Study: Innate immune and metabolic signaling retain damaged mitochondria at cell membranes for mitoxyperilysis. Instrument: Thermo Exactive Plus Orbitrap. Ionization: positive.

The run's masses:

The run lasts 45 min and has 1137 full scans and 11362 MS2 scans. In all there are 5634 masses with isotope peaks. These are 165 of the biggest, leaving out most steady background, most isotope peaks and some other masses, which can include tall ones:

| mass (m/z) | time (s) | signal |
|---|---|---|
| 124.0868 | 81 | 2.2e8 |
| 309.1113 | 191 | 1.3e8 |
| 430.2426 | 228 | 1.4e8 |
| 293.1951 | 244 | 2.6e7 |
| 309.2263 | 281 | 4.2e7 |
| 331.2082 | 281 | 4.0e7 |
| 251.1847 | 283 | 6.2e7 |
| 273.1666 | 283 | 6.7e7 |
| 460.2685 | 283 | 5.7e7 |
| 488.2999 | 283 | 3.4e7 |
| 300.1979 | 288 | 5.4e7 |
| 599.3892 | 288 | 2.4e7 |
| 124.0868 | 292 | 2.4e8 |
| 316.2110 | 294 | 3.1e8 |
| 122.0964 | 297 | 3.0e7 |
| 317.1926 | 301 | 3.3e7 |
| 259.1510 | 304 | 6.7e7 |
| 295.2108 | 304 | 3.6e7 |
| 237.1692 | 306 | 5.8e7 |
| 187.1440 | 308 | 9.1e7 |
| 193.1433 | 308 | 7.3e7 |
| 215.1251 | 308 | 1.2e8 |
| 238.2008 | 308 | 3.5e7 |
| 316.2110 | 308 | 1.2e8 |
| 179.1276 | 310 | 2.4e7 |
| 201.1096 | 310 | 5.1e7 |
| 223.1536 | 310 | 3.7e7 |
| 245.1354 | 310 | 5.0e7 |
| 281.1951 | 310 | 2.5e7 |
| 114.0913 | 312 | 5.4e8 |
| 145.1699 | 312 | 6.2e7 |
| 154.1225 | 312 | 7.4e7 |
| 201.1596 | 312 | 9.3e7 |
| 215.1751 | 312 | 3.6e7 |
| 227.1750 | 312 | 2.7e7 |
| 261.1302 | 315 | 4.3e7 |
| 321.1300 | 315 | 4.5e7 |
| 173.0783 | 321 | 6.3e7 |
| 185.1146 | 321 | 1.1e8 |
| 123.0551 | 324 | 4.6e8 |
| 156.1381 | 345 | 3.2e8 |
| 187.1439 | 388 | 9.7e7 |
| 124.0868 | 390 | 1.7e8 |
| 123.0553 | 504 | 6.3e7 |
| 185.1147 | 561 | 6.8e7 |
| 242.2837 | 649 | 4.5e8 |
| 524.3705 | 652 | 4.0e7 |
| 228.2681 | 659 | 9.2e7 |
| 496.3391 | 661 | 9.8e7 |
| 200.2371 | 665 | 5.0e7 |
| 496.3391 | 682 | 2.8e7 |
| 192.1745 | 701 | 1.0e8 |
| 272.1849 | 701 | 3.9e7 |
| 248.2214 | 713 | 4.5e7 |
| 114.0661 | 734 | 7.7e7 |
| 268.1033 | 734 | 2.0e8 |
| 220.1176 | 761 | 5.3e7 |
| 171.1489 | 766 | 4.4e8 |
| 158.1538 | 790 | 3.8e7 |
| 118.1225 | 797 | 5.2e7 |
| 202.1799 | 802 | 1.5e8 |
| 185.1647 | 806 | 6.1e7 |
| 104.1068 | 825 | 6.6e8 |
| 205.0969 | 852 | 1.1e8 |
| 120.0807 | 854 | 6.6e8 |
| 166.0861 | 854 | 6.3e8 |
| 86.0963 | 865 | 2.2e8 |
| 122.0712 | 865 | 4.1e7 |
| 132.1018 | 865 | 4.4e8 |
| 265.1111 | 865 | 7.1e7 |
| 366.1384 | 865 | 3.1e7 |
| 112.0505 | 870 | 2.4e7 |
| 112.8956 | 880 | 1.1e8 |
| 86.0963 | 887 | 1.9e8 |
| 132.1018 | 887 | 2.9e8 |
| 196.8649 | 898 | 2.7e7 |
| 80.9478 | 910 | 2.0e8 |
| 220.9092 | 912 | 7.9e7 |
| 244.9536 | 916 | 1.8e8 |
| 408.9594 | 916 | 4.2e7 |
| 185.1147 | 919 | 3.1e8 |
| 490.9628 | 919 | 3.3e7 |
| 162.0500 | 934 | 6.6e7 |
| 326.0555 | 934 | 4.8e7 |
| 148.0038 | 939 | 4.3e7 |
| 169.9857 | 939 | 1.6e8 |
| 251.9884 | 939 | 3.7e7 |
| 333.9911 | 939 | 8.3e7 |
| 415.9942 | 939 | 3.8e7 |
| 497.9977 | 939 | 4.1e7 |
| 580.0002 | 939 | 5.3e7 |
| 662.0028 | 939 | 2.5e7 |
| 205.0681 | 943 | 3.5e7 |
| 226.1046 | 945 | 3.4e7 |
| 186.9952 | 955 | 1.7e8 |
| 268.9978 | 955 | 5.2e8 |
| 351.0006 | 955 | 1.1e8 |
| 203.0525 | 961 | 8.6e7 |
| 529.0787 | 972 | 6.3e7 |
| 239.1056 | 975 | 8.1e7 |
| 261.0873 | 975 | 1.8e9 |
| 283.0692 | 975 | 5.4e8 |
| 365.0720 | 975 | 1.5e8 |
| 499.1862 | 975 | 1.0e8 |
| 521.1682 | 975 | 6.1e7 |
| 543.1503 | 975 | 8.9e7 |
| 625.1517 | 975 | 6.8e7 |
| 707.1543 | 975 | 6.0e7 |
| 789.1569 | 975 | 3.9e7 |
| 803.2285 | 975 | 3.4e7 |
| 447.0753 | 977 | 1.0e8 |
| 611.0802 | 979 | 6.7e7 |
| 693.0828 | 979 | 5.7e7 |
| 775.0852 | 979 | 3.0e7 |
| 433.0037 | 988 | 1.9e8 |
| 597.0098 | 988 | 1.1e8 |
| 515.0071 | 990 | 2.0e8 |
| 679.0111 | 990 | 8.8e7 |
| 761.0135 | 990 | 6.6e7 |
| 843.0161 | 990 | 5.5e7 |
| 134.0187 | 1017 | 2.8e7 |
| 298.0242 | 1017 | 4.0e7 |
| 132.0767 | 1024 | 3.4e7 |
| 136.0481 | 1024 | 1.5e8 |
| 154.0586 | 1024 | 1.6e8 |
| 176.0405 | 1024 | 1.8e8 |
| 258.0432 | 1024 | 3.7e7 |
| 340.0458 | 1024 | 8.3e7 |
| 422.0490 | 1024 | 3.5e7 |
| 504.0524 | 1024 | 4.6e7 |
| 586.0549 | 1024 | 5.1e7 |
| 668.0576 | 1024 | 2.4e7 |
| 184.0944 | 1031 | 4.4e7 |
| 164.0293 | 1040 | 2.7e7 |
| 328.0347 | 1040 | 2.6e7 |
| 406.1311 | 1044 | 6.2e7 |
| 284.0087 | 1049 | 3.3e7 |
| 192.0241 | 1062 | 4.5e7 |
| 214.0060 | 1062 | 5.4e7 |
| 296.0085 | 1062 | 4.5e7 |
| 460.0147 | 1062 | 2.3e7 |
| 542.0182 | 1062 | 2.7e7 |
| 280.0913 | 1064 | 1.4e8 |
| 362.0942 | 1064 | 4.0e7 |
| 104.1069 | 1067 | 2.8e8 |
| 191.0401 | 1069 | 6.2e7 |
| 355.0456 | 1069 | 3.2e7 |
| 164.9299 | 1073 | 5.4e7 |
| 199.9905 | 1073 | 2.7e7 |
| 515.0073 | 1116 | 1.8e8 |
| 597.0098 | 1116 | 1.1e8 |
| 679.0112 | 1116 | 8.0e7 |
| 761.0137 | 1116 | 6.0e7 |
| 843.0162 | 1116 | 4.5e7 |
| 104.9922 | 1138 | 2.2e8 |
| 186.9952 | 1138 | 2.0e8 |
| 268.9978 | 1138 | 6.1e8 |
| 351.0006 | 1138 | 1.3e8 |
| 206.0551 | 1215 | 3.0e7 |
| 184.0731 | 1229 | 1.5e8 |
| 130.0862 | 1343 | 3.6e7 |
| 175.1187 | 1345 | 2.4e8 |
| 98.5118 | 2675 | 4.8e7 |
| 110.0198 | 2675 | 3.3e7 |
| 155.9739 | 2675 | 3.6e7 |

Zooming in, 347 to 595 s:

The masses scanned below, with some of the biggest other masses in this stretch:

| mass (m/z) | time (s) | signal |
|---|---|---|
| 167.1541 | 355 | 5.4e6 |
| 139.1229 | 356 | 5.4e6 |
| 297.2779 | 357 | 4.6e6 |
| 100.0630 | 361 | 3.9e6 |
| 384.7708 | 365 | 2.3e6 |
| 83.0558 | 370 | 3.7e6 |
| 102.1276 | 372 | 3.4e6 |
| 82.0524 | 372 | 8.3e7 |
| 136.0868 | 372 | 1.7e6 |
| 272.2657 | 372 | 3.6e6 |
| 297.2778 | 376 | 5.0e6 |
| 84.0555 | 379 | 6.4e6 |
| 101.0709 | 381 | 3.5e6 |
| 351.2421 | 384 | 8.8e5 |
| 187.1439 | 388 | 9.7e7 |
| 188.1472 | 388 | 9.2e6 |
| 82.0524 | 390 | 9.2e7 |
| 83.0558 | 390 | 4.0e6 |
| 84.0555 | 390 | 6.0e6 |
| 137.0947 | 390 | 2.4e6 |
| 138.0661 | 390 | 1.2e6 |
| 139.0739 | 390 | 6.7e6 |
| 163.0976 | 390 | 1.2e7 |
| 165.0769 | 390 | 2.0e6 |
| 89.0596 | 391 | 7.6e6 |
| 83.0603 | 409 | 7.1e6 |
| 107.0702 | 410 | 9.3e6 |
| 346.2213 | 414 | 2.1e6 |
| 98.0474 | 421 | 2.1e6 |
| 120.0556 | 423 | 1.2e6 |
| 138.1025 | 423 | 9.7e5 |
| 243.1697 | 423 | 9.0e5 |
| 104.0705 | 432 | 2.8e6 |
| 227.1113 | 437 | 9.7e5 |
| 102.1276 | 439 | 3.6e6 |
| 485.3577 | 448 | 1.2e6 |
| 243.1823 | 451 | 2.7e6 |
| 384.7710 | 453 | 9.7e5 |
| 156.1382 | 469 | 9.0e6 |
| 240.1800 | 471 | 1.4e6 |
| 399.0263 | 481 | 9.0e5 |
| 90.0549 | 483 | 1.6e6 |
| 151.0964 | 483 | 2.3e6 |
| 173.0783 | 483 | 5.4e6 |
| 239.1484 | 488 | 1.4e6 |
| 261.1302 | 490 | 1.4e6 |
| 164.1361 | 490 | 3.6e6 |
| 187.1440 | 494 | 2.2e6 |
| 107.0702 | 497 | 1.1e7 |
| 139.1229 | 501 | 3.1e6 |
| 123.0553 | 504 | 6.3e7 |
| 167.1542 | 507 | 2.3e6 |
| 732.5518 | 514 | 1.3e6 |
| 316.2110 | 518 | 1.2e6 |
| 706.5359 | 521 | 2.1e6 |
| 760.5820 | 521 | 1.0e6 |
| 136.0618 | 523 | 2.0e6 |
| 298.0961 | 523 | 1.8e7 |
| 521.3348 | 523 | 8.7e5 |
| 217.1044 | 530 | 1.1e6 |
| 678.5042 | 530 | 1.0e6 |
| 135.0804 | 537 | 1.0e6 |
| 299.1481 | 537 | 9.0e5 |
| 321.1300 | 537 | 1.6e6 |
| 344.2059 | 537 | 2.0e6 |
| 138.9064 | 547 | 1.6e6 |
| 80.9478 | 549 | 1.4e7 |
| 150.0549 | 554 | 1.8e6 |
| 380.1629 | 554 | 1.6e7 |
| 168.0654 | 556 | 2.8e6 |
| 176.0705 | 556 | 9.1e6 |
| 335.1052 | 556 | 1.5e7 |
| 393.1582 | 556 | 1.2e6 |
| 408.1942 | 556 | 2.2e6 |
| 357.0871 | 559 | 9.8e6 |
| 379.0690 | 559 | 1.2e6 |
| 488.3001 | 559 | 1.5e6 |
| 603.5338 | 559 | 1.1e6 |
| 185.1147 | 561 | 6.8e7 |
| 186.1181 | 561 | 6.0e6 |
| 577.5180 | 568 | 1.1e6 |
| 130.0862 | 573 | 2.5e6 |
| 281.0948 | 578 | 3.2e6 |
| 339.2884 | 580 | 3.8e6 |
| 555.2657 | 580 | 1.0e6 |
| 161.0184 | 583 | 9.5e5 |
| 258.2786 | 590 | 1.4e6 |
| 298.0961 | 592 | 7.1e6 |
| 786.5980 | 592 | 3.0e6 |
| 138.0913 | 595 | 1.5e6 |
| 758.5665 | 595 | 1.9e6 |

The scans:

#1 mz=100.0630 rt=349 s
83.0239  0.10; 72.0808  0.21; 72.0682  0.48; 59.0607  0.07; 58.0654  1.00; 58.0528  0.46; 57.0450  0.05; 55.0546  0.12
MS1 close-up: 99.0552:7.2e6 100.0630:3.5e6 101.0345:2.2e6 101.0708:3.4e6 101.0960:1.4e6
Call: Mass differences fit CO to 72.0682, C2H2O to 58.0528. Fragments with one fitting formula: 59.0607 C2H7N2+, 58.0654 C3H8N+, 57.0450 C2H5N2+, 55.0546 C4H7+. Formula: undetermined. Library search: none.

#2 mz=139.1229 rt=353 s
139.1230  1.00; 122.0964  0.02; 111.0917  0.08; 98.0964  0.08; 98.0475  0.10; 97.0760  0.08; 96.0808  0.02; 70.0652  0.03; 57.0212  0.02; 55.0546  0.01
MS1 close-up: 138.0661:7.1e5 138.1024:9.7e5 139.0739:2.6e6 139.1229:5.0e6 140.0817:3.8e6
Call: Composition C8H15N2+; not identified further.
Peaks: 139.1230: precursor | 122.0964: C8H12N+ (loss of NH3) | 111.0917: C6H11N2+ (loss of C2H4) | 98.0964: C6H12N+ (loss of C2H3N) | 97.0760: C5H9N2+ (loss of C3H6) | 96.0808: C6H10N+ (loss of C2H5N) | 70.0652: C4H8N+ (loss of C4H7N) | 55.0546: C4H7+ (loss of C4H8N2)

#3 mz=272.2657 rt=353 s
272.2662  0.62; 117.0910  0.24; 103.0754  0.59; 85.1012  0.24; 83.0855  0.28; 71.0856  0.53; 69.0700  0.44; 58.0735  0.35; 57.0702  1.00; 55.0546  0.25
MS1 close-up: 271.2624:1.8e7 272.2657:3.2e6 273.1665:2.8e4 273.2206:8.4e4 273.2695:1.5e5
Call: C17H35O2+; most likely C17H34O2 as [M+H]+. No structure assigned. The selected precursor is its M+1 isotope peak.

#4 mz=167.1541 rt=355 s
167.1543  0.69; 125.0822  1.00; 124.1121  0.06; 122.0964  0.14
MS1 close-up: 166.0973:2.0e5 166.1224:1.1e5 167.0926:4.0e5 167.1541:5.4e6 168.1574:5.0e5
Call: Tentative composition C10H19N2+. Some main peaks are unassigned, so the spectrum may be mixed.

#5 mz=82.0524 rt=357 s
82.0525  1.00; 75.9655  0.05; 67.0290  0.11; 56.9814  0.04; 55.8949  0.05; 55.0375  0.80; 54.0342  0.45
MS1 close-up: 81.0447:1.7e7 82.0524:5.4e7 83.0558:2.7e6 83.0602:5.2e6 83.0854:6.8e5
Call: Fragments with one fitting formula: 67.0290 C3H3N2+, 54.0342 C3H4N+. Formula: undetermined. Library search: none.

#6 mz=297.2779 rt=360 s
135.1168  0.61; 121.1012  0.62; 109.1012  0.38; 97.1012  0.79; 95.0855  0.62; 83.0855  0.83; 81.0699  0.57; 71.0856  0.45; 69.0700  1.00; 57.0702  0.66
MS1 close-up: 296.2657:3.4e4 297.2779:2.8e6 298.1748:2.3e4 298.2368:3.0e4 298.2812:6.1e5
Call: A weak lead: FA 18:1 methyl ester, C19H36O2, [M+H]+.
Peaks: 135.1168: C10H15+ | 121.1012: C9H13+ | 109.1012: C8H13+ (loss of C11H24O2) | 97.1012: C7H13+ | 95.0855: C7H11+ | 83.0855: C6H11+ | 81.0699: C6H9+ | 71.0856: C5H11+ | 69.0700: C5H9+ | 57.0702: C4H9+

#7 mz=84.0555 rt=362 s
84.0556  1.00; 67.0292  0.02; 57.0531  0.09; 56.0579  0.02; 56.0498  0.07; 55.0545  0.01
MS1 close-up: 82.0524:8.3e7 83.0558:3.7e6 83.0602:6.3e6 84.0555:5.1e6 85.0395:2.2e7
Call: C3H6N3+; most likely C3H5N3 as [M+H]+. No structure assigned.

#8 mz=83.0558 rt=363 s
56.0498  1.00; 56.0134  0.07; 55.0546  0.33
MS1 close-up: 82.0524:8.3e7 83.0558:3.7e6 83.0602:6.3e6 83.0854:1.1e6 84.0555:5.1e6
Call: Formula: undetermined. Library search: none. The spectrum may be mixed.

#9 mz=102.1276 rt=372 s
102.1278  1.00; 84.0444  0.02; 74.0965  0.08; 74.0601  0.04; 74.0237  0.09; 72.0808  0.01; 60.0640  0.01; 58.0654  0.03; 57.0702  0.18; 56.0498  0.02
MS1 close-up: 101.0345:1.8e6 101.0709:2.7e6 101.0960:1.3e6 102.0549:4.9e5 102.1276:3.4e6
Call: C6H16N+; most likely C6H15N as [M+H]+. No structure assigned.
Peaks: 102.1278: precursor | 74.0965: C4H12N+ (loss of C2H4) | 72.0808: C4H10N+ (loss of C2H6) | 58.0654: C3H8N+ (loss of C3H8) | 57.0702: C4H9+ (loss of C2H7N)
Possible structures for C6H15N [M+H]+ (probability): Triethylamine, CCN(CC)CC: 46% | N,N-dimethylbutylamine, CCCCN(C)C: 10% | other: 44%

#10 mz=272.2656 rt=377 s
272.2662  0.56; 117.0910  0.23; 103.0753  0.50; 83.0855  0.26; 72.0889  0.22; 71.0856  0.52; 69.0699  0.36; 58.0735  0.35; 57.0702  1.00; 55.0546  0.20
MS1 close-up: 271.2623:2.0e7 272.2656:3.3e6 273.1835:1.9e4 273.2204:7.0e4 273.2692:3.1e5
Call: C17H35O2+; most likely C17H34O2 as [M+H]+. No structure assigned. The selected precursor is its M+1 isotope peak.

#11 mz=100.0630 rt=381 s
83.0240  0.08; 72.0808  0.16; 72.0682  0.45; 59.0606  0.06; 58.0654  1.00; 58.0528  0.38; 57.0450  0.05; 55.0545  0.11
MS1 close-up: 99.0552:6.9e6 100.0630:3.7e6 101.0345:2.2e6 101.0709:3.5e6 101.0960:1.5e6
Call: Mass differences fit CO to 72.0682, C2H2O to 58.0528. Fragments with one fitting formula: 59.0606 C2H7N2+, 58.0654 C3H8N+, 55.0545 C4H7+. Formula: undetermined. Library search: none.

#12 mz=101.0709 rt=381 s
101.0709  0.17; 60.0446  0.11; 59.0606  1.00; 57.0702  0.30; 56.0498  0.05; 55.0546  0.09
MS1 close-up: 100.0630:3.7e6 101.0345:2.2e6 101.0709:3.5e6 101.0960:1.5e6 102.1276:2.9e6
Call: C4H9N2O+; most likely C4H8N2O as [M+H]+. No structure assigned. The spectrum may be mixed.
Peaks: 101.0709: precursor | 60.0446: C2H6NO+ (loss of C2H3N) | 59.0606: C2H7N2+ (loss of C2H2O) | 56.0498: C3H6N+ (loss of CH3NO)

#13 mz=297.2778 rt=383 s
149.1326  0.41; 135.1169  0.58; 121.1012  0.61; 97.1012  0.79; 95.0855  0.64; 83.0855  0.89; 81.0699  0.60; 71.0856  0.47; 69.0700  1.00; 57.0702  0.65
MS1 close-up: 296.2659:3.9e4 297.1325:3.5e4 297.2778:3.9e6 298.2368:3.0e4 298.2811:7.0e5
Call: A weak lead: FA 18:1 methyl ester, C19H36O2, [M+H]+.
Peaks: 149.1326: C11H17+ | 135.1169: C10H15+ | 121.1012: C9H13+ | 97.1012: C7H13+ | 95.0855: C7H11+ | 83.0855: C6H11+ | 81.0699: C6H9+ | 71.0856: C5H11+ | 69.0700: C5H9+ | 57.0702: C4H9+

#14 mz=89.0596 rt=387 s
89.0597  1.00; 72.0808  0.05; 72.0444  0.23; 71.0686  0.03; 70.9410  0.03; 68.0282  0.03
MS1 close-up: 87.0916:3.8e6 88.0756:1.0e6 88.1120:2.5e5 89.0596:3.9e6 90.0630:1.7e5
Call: Tentative composition C4H9O2+.

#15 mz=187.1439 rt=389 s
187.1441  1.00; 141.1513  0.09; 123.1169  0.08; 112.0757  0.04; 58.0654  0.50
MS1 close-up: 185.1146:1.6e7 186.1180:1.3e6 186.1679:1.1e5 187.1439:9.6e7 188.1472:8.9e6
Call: [M+H]+ of C9H18N2O2; best candidate, uncertain: 2,2,6,6-tetramethyl-4-nitropiperidine, CC1(C)CC([N+](=O)[O-])CC(C)(C)N1.
Peaks: 187.1441: precursor | 112.0757: C6H10NO+ (loss of C3H9NO) | 58.0654: C3H8N+ (loss of C6H11NO2)
Possible structures for C9H18N2O2 [M+H]+ (probability): 2,2,6,6-tetramethyl-4-nitropiperidine, CC1(C)CC([N+](=O)[O-])CC(C)(C)N1: 62% | other: 38%

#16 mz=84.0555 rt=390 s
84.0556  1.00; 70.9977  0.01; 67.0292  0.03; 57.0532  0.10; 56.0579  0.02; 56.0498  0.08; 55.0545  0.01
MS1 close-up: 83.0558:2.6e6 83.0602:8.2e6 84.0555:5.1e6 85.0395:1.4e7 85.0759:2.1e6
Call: C3H6N3+; most likely C3H5N3 as [M+H]+. No structure assigned.

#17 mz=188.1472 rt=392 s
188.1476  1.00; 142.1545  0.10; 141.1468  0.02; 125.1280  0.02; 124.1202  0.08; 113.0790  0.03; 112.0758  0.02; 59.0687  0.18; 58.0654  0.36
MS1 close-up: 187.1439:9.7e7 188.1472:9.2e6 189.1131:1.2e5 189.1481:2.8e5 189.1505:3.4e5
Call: [M+H]+ of C9H18N2O2; best candidate, uncertain: 2,2,6,6-tetramethyl-4-nitropiperidine, CC1(C)CC([N+](=O)[O-])CC(C)(C)N1. The selected precursor is its M+1 isotope peak.

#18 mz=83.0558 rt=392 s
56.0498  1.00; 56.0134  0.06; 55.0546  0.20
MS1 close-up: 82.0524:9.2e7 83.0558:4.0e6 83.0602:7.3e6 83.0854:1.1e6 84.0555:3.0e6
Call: Formula: undetermined. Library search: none. The spectrum may be mixed.

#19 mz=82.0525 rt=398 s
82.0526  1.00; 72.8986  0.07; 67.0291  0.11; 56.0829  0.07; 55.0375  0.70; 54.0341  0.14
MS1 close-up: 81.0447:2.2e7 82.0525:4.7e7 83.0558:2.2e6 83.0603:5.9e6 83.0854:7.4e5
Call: Fragments with one fitting formula: 67.0291 C3H3N2+, 54.0341 C3H4N+. Formula: undetermined. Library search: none.

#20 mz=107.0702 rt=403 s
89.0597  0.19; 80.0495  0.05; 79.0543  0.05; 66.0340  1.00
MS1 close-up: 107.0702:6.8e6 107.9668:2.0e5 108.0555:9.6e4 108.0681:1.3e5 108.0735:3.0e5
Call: Composition C4H11O3+; not identified further. Some main peaks are unassigned, so the spectrum may be mixed.

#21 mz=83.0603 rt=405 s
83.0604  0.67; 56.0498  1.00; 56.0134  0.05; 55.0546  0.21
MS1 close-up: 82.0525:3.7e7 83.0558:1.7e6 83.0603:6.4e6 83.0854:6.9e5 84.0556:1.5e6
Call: [M+H]+ of C4H6N2; best candidate, uncertain: Fomepizole, Cc1cn[nH]c1. This scan alone may not settle the call.
Peaks: 83.0604: precursor | 56.0498: C3H6N+ (loss of HCN)
Possible structures for C4H6N2 [M+H]+ (probability): Fomepizole, Cc1cn[nH]c1: 65% | 4-methylimidazole, Cc1cnc[nH]1: 6% | other: 29%

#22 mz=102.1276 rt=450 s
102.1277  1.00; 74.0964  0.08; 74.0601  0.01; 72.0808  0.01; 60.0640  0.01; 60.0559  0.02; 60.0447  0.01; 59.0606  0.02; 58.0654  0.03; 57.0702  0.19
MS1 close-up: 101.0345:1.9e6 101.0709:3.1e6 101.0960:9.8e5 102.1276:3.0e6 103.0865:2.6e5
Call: C6H16N+; most likely C6H15N as [M+H]+. No structure assigned. Likely class: Organonitrogen compounds.
Peaks: 102.1277: precursor | 74.0964: C4H12N+ (loss of C2H4) | 72.0808: C4H10N+ (loss of C2H6) | 58.0654: C3H8N+ (loss of C3H8) | 57.0702: C4H9+ (loss of C2H7N)
Possible structures for C6H15N [M+H]+ (probability): Triethylamine, CCN(CC)CC: 46% | N,N-dimethylbutylamine, CCCCN(C)C: 10% | other: 44%

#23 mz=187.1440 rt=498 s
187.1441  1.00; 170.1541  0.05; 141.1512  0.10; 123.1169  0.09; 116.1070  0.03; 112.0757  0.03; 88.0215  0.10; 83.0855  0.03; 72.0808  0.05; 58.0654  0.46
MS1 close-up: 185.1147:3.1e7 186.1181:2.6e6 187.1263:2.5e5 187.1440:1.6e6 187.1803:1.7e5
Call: [M+H]+ of C9H18N2O2; best candidate, uncertain: 2,2,6,6-tetramethyl-4-nitropiperidine, CC1(C)CC([N+](=O)[O-])CC(C)(C)N1.
Peaks: 187.1441: precursor | 116.1070: C6H14NO+ (loss of C3H5NO) | 112.0757: C6H10NO+ (loss of C3H9NO) | 83.0855: C6H11+ (loss of C3H8N2O2) | 72.0808: C4H10N+ (loss of C5H9NO2) | 58.0654: C3H8N+ (loss of C6H11NO2)
Possible structures for C9H18N2O2 [M+H]+ (probability): 2,2,6,6-tetramethyl-4-nitropiperidine, CC1(C)CC([N+](=O)[O-])CC(C)(C)N1: 60% | other: 40%

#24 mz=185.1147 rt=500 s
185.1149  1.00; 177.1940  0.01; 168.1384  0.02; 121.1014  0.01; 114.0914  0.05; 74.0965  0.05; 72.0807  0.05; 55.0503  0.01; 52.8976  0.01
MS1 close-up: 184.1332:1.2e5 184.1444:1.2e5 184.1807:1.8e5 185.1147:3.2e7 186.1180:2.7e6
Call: Fragments with one fitting formula: 114.0914 C6H12NO+, 74.0965 C4H12N+. Formula: undetermined. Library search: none.

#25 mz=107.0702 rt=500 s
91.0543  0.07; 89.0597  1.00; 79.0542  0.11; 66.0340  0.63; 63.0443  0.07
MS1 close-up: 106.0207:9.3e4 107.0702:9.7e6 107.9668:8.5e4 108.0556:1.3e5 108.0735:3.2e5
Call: [M+H]+ of C4H10O3, probably Diethylene glycol, OCCOCCO.
Peaks: 89.0597: C4H9O2+ (loss of H2O) | 63.0443: C2H7O2+ (loss of C2H4O)
Possible structures for C4H10O3 [M+H]+ (probability): Diethylene glycol, OCCOCCO: 79% | other: 21%

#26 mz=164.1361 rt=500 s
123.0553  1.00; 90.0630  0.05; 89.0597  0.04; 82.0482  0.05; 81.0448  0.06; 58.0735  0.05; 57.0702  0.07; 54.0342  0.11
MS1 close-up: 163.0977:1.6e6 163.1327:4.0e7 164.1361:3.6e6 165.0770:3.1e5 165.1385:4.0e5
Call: Formula: undetermined. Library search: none.

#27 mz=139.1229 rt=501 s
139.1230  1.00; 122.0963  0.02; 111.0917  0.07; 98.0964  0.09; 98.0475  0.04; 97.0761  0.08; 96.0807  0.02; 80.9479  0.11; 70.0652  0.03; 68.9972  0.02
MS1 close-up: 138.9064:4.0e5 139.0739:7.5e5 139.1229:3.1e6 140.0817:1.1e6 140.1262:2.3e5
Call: Composition C8H15N2+; not identified further.
Peaks: 139.1230: precursor | 122.0963: C8H12N+ (loss of NH3) | 111.0917: C6H11N2+ (loss of C2H4) | 98.0964: C6H12N+ (loss of C2H3N) | 97.0761: C5H9N2+ (loss of C3H6) | 96.0807: C6H10N+ (loss of C2H5N) | 70.0652: C4H8N+ (loss of C4H7N)

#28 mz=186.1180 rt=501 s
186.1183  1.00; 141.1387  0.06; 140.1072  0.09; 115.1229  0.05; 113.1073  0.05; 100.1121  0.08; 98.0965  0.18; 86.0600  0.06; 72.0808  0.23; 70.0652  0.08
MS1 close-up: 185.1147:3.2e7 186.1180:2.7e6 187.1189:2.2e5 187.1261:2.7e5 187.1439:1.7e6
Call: Fragments with one fitting formula: 141.1387 C8H17N2+, 115.1229 C6H15N2+, 113.1073 C6H13N2+. Formula: undetermined. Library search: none.

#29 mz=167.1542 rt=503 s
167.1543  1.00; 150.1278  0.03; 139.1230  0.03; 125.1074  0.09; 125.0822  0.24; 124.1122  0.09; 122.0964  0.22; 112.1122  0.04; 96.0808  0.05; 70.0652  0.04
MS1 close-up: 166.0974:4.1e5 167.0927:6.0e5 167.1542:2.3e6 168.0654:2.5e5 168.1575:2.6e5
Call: Tentative composition C10H19N2+.
Peaks: 167.1543: precursor | 150.1278: C10H16N+ (loss of NH3) | 139.1230: C8H15N2+ (loss of C2H4) | 125.1074: C7H13N2+ (loss of C3H6) | 124.1122: C8H14N+ (loss of C2H5N) | 122.0964: C8H12N+ (loss of C2H7N) | 112.1122: C7H14N+ (loss of C3H5N) | 96.0808: C6H10N+ (loss of C4H9N) | 70.0652: C4H8N+ (loss of C6H11N)

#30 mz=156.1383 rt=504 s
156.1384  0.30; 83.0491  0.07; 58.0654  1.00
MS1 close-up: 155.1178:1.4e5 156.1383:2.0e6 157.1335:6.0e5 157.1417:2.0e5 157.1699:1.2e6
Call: [M+H]+ of C9H17NO, probably Triacetonamine, CC1(C)CC(=O)CC(C)(C)N1.
Peaks: 156.1384: precursor | 83.0491: C5H7O+ (loss of C4H11N) | 58.0654: C3H8N+ (loss of C6H10O)
Possible structures for C9H17NO [M+H]+ (probability): Triacetonamine, CC1(C)CC(=O)CC(C)(C)N1: 85% | other: 15%

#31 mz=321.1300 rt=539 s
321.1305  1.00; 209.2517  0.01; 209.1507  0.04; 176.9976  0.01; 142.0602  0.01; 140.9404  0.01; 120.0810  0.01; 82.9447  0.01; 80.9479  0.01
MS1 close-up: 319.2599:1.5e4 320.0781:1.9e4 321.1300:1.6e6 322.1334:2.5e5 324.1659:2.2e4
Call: Fragments with one fitting formula: 120.0810 C8H10N+. Possible markers: 120.0810 (phenylalanine immonium). Formula: undetermined. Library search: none.

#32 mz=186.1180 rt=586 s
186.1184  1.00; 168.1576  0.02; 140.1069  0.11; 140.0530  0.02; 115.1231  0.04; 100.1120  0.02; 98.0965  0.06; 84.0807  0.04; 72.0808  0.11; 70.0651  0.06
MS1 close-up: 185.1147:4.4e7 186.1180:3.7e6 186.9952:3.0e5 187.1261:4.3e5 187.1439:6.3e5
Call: Fragments with one fitting formula: 115.1231 C6H15N2+. Formula: undetermined. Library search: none.

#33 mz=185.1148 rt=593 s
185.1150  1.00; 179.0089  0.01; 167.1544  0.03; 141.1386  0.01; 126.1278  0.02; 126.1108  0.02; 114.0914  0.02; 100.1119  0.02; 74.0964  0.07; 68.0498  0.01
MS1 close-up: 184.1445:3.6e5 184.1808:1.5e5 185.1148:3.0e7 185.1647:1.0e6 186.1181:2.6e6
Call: Fragments with one fitting formula: 114.0914 C6H12NO+, 74.0964 C4H12N+. Formula: undetermined. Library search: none.

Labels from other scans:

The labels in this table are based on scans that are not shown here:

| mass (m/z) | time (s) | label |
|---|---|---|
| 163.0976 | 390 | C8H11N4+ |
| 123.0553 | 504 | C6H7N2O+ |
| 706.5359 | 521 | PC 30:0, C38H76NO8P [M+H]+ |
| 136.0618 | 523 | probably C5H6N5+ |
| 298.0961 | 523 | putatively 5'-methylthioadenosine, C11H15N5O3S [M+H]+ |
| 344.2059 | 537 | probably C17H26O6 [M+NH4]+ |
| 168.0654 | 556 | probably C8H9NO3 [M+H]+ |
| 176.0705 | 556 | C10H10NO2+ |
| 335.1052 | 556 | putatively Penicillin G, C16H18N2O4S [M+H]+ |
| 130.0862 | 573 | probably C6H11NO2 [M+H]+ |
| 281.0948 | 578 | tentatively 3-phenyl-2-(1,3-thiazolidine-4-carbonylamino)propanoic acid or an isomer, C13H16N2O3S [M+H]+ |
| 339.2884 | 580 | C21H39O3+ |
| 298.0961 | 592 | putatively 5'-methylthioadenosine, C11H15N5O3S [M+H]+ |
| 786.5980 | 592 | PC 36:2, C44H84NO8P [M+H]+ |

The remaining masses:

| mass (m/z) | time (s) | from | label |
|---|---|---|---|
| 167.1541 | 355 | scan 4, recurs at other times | tentatively C10H19N2+ (the spectrum may be mixed) (perhaps background, or a peak's tail) |
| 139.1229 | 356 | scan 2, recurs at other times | C8H15N2+ (perhaps background, or a peak's tail) |
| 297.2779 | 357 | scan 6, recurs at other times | tentatively FA 18:1 methyl ester, C19H36O2 [M+H]+ (perhaps background, or a peak's tail) |
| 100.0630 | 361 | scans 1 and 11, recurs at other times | unlabelled (perhaps background, or a peak's tail) |
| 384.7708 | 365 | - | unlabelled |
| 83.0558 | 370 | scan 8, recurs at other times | unlabelled (perhaps background, or a peak's tail) |
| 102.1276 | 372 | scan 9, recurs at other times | probably C6H15N [M+H]+ (perhaps background, or a peak's tail) |
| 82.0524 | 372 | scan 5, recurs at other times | unlabelled (perhaps background, or a peak's tail) |
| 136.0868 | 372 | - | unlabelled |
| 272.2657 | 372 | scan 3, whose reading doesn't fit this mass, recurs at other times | unlabelled (perhaps background, or a peak's tail) |
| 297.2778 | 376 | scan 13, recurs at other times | tentatively FA 18:1 methyl ester, C19H36O2 [M+H]+ (perhaps background, or a peak's tail) |
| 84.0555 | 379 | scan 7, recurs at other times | probably C3H5N3 [M+H]+ (perhaps background, or a peak's tail) |
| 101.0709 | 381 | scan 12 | probably C4H8N2O [M+H]+ (the spectrum may be mixed) |
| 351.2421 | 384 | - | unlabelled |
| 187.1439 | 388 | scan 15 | tentatively 2,2,6,6-tetramethyl-4-nitropiperidine, C9H18N2O2 [M+H]+, usually a lab contaminant |
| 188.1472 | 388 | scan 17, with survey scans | probably an isotope peak of 187.1439 |
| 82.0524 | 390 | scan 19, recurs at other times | unlabelled (perhaps background, or a peak's tail) |
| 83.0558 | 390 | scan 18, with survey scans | probably an isotope peak of 82.0524 |
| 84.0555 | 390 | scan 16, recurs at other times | probably C3H5N3 [M+H]+ (perhaps background, or a peak's tail) |
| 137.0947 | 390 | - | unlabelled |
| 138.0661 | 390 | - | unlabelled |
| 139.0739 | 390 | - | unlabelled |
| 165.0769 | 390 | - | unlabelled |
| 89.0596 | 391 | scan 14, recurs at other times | tentatively C4H9O2+ (perhaps background, or a peak's tail) |
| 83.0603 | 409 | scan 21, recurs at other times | tentatively Fomepizole, C4H6N2 [M+H]+ (perhaps background, or a peak's tail) |
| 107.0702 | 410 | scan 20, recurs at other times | probably C4H11O3+ (the spectrum may be mixed) (perhaps background, or a peak's tail) |
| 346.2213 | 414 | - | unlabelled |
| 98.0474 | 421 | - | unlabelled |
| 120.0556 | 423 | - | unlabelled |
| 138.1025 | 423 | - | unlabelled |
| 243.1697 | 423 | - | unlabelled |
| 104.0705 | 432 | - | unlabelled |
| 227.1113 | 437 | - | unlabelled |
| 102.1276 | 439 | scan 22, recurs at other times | probably C6H15N [M+H]+ (perhaps background, or a peak's tail) |
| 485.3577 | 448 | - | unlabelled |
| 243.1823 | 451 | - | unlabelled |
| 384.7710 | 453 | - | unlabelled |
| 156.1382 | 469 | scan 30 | likely Triacetonamine, C9H17NO [M+H]+, usually a lab contaminant |
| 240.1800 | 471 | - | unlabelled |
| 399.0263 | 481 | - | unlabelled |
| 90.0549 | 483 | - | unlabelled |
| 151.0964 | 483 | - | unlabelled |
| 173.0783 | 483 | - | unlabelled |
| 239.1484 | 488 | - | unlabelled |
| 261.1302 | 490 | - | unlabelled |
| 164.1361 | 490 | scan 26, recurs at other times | unlabelled (perhaps background, or a peak's tail) |
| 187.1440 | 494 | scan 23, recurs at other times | tentatively 2,2,6,6-tetramethyl-4-nitropiperidine, C9H18N2O2 [M+H]+, usually a lab contaminant (perhaps background, or a peak's tail) |
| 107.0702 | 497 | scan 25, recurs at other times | likely Diethylene glycol, C4H10O3 [M+H]+, usually a lab contaminant (perhaps background, or a peak's tail) |
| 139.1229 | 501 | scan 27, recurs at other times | C8H15N2+ (perhaps background, or a peak's tail) |
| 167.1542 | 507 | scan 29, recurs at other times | tentatively C10H19N2+ (perhaps background, or a peak's tail) |
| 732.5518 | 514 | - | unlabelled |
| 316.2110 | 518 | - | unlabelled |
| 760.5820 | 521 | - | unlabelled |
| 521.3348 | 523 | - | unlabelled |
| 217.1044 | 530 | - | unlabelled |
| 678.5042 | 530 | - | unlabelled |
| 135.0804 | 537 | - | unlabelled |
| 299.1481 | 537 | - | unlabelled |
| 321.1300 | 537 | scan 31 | unlabelled |
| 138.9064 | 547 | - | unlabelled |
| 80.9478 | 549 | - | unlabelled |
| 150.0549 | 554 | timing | probably [M+H-H2O]+ of the molecule that gives 168.0654 (C8H9NO3) |
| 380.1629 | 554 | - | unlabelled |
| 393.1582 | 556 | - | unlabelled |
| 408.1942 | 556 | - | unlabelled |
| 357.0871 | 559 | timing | probably [M+Na]+ of the molecule that gives 335.1052 (putatively Penicillin G) |
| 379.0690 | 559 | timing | probably [M+2Na-H]+ of the molecule that gives 335.1052 (putatively Penicillin G) |
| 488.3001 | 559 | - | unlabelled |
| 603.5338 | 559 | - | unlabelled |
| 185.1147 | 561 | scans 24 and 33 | unlabelled |
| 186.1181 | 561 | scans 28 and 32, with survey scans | probably an isotope peak of 185.1147 |
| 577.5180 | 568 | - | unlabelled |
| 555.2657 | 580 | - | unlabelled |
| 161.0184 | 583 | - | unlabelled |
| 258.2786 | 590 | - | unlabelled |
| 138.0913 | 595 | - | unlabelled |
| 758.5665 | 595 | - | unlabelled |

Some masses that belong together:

- At 556 s, 3 masses probably come from one molecule, putatively Penicillin G (C16H18N2O4S): 335.1052 [M+H]+, 357.0871 [M+Na]+ and 379.0690 [M+2Na-H]+.
- At 556 s, 2 masses probably come from one molecule, C8H9NO3: 168.0654 [M+H]+ and 150.0549 [M+H-H2O]+.